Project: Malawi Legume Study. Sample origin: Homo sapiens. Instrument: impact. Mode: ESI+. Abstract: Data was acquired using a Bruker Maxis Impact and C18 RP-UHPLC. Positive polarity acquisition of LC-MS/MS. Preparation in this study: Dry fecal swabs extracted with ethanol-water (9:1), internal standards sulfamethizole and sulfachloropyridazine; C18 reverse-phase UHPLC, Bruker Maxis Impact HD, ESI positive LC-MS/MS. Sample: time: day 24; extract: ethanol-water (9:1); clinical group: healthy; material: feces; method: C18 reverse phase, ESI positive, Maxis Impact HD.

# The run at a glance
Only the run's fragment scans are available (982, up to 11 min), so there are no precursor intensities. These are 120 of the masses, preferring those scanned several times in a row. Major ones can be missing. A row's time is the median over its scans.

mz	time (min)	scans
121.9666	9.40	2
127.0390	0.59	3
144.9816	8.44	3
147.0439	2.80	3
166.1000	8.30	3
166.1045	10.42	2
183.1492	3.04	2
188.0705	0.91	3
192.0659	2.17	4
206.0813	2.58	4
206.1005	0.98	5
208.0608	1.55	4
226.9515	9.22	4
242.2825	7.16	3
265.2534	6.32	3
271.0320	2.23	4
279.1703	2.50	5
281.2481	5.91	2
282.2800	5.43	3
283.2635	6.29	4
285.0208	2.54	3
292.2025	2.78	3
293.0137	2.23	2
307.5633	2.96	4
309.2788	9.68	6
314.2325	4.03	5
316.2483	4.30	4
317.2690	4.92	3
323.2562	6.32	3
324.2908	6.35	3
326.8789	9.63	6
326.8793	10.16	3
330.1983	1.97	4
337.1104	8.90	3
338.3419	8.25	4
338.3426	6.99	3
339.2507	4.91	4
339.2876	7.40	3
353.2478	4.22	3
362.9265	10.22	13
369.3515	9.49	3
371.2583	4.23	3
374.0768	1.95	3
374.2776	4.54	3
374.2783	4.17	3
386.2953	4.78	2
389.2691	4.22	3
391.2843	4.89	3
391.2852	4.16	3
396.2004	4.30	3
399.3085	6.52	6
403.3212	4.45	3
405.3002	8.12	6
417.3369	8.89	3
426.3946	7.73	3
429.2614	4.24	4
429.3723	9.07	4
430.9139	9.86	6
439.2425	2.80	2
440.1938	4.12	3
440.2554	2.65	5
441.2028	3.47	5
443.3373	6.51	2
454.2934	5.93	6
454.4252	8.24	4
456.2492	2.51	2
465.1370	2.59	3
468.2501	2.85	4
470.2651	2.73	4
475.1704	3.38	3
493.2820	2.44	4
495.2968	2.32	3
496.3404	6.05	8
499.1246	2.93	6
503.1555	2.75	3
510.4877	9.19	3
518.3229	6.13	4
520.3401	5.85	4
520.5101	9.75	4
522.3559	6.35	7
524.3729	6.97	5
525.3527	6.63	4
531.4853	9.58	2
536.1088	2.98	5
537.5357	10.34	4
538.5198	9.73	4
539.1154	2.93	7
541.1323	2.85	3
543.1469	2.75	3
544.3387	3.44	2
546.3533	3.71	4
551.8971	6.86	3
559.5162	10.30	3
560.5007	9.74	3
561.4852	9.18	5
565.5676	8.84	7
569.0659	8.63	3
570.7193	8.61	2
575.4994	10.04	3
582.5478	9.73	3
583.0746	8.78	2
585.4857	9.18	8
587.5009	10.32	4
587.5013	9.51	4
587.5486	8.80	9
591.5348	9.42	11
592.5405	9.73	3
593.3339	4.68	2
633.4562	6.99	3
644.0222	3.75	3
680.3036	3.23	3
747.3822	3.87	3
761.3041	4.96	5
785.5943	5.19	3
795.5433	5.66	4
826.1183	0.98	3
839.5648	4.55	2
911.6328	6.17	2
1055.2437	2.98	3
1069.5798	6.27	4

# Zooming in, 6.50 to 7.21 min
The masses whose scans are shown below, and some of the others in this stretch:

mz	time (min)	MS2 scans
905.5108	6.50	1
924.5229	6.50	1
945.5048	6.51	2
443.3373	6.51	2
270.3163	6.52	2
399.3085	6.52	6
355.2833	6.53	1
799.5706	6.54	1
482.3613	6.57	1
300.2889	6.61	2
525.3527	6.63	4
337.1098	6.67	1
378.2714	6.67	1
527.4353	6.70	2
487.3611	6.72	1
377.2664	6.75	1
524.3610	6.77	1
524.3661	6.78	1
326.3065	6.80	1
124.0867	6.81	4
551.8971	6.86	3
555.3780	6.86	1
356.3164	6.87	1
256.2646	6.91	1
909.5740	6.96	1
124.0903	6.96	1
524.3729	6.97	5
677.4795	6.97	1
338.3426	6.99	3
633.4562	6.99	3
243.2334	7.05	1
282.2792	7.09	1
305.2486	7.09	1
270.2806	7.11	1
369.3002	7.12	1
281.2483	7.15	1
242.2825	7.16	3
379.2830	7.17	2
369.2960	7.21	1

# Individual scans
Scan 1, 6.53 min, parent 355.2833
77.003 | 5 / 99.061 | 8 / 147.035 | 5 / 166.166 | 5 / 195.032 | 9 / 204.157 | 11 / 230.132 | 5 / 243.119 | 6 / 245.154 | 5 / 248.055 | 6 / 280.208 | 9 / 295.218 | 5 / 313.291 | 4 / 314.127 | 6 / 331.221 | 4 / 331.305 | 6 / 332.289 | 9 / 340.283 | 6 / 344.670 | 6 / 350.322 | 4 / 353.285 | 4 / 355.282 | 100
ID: Best ion formula, uncertain: C21H39O4+. A better scan would help confirm this.

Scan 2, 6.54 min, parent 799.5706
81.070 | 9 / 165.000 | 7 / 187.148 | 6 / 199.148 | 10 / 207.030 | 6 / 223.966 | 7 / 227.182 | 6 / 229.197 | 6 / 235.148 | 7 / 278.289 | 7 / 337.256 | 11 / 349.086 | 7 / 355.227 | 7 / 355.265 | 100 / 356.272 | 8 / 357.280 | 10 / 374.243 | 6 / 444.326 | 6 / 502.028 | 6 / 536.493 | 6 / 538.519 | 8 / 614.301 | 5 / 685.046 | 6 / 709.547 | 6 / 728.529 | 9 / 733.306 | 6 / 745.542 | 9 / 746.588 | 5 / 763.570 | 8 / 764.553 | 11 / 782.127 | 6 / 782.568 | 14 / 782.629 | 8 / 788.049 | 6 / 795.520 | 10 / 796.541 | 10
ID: Best ion formula, uncertain: C48H79O9+. A better scan would help confirm this. Estimated probability 0.77.
Candidates for C48H78O9 [M+H]+, with the chance of each:
CC(CCC(=O)OC1CCC2(C)C(C1)CC(O)C1C2CC(O)C2(C)C(C(C)CCC(=O)O)CCC12)C1CCC2C3C(O)CC4CC(O)CCC4(C)C3CC(O)C12C 14%
CC(CCC(=O)OC(=O)CCC(C)C1CCC2C3C(O)CC4CC(O)CCC4(C)C3CC(O)C12C)C1CCC2C3C(O)CC4CC(O)CCC4(C)C3CC(O)C12C 3%
none of these 83%
Annotated peaks:
81.070: C6H9+
187.148: C14H19+
199.148: C15H19+
207.030: C10H7O5+
229.197: C17H25+
235.148: C18H19+
337.256: C17H37O6+
355.227: C23H31O3+
355.265: C24H35O2+
357.280: C24H37O2+
745.542: C48H73O6+ (3 H2O lost)

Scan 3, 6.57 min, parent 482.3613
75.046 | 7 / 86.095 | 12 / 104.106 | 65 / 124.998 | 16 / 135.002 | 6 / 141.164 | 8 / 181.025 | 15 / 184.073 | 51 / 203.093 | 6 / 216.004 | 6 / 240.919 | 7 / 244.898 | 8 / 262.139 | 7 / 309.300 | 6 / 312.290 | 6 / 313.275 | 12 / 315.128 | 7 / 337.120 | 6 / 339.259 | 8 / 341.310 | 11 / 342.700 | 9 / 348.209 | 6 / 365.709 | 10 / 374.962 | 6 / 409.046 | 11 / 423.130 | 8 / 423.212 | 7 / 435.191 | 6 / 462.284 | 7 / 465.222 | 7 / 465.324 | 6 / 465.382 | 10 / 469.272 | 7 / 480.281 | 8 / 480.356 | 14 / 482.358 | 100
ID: Ion formula C24H53NO6P+; adduct and structure open. A better scan would help confirm this.

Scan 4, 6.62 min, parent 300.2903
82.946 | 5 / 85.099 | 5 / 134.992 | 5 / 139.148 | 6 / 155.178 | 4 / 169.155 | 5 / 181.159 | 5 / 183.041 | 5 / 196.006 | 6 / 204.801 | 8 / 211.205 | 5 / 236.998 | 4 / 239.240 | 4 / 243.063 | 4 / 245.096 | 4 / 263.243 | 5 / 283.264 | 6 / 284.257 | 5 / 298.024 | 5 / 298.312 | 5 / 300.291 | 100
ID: Ion C18H38NO2+, likely [M+H]+ of C18H37NO2; structure open.

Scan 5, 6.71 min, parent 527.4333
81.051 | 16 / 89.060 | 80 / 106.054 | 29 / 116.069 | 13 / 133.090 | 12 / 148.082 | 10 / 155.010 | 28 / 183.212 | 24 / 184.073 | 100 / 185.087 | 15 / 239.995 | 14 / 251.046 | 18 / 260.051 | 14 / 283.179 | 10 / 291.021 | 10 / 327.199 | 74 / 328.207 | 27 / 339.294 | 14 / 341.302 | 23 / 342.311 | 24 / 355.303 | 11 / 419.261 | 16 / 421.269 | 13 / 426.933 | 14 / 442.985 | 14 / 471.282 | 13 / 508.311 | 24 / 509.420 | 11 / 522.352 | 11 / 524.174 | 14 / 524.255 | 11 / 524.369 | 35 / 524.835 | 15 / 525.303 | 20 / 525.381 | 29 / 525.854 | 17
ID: Losses from the precursor: H2O to 509.420. By mass alone: 89.060 C4H9O2+. Often a marker: 89.060 (polyethylene glycol unit); isomers are possible.

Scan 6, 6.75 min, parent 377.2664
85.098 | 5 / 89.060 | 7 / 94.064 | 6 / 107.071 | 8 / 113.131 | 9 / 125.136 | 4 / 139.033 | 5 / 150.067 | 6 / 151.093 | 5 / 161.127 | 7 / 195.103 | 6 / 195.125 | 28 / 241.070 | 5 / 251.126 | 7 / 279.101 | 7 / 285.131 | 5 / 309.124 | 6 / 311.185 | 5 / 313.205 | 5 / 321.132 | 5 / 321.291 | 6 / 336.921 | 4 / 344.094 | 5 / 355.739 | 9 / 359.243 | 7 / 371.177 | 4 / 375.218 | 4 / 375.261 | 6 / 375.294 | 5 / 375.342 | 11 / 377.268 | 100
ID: Best ion formula, uncertain: C23H37O4+. A better scan would help confirm this.

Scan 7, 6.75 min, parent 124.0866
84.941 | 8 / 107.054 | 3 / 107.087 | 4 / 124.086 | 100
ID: Best ion formula, uncertain: C6H10N3+.

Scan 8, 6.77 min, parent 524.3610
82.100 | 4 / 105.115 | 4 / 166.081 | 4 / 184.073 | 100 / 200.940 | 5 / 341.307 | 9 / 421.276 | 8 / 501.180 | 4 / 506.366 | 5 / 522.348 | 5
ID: Candidate ion formulas, none certain: C26H54NO7S+ 0.15.

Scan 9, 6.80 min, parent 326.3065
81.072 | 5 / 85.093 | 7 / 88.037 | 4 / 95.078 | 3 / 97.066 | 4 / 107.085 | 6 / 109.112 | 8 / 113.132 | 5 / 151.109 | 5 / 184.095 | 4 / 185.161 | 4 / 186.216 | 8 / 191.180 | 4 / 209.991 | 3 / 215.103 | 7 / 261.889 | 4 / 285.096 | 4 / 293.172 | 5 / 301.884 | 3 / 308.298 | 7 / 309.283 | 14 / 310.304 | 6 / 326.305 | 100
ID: Best ion formula, uncertain: C20H40NO2+.

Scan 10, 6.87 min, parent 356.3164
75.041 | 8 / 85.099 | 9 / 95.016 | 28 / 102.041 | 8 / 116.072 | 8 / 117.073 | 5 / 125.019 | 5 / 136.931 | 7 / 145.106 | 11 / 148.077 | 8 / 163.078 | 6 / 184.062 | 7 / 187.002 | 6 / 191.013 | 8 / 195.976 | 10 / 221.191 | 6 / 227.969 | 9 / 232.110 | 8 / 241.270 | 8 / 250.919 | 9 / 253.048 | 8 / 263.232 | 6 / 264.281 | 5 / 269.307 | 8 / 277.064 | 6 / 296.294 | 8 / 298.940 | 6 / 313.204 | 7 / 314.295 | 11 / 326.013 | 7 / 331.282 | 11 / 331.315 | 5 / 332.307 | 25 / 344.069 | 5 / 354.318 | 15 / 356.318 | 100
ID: Best ion formula, uncertain: C21H42NO3+.

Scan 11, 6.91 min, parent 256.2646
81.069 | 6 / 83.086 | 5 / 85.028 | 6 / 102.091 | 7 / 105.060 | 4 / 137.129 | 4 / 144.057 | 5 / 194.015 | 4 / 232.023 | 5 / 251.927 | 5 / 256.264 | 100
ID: Ion C16H34NO+, likely [M+H]+ of C16H33NO; structure open.

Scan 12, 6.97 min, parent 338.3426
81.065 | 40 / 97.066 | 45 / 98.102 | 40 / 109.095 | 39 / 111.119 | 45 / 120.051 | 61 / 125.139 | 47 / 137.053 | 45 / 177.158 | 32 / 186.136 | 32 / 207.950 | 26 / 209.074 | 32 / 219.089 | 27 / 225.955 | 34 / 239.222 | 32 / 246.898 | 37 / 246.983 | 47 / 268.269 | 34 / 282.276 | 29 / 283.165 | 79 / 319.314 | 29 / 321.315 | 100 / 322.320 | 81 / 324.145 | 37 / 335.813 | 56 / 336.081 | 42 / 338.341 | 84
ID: Best ion formula, uncertain: C22H44NO+.

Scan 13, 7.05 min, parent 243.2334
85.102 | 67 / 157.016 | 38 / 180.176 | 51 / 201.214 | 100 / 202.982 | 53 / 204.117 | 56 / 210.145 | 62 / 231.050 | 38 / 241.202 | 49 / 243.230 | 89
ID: Ion formula C15H31O2+; adduct and structure open. A better scan would help confirm this.

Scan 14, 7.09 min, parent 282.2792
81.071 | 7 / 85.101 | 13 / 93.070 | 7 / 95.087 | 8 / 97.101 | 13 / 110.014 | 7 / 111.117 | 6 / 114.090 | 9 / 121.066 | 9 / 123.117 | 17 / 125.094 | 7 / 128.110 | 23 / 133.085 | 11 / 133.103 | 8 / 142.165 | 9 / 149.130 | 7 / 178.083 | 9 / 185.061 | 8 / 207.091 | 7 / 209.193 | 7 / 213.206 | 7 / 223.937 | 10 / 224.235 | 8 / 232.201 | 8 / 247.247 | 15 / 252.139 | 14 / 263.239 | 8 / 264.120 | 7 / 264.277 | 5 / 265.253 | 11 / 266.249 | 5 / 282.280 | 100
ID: Ion formula C18H36NO+; adduct and structure open.

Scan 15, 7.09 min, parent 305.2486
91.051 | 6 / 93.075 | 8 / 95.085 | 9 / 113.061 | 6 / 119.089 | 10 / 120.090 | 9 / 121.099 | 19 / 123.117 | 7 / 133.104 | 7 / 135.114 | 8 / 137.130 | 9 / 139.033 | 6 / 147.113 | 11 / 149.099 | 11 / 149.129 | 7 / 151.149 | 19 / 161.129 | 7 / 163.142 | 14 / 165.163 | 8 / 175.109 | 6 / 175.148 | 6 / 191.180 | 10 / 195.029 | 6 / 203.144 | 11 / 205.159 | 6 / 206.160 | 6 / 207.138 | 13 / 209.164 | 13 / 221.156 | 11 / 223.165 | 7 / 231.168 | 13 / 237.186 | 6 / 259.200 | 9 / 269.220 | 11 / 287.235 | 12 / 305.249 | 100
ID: Ion formula C20H33O2+; adduct and structure open.

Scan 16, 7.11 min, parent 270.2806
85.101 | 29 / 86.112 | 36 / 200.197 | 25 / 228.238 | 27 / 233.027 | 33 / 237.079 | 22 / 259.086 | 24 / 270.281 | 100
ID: Best ion formula, uncertain: C17H36NO+. A better scan would help confirm this.

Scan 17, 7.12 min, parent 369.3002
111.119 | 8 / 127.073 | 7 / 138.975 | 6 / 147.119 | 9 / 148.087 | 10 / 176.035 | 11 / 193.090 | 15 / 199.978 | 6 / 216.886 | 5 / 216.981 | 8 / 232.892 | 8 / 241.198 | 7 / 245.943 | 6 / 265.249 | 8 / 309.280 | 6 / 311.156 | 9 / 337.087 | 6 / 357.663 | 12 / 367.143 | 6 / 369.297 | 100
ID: Best ion formula, uncertain: C22H41O4+. A better scan would help confirm this.

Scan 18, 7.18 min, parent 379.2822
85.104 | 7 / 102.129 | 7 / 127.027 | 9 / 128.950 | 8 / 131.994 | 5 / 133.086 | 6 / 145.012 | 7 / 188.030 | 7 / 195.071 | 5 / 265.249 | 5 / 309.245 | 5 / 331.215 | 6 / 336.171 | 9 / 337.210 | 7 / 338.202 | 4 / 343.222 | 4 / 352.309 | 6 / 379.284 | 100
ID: Best ion formula, uncertain: C23H39O4+. A better scan would help confirm this.

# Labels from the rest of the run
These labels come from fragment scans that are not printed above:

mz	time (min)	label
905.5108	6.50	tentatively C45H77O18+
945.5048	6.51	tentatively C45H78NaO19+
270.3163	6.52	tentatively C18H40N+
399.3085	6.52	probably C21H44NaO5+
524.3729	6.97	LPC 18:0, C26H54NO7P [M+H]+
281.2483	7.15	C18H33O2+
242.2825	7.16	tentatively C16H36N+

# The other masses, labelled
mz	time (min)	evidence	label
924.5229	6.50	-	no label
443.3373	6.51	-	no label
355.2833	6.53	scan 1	tentatively C21H39O4+
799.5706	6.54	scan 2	tentatively C48H79O9+
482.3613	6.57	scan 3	probably C24H53NO6P+
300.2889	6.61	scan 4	probably C18H37NO2 [M+H]+
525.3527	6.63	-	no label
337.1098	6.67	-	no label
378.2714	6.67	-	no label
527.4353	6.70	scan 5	no label
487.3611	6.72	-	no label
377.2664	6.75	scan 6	tentatively C23H37O4+
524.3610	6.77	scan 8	no label
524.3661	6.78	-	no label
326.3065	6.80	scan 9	tentatively C20H40NO2+
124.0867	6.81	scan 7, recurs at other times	tentatively C6H10N3+ (perhaps background, or a peak's tail)
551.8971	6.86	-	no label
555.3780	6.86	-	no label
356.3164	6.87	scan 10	tentatively C21H42NO3+
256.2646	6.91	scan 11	probably C16H33NO [M+H]+
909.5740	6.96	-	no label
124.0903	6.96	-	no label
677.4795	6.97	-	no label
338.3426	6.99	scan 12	tentatively C22H44NO+
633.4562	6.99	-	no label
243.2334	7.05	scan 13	probably C15H31O2+
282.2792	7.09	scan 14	probably C18H36NO+
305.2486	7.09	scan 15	probably C20H33O2+
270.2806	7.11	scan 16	tentatively C17H36NO+
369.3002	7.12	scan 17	tentatively C22H41O4+
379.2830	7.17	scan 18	tentatively C23H39O4+
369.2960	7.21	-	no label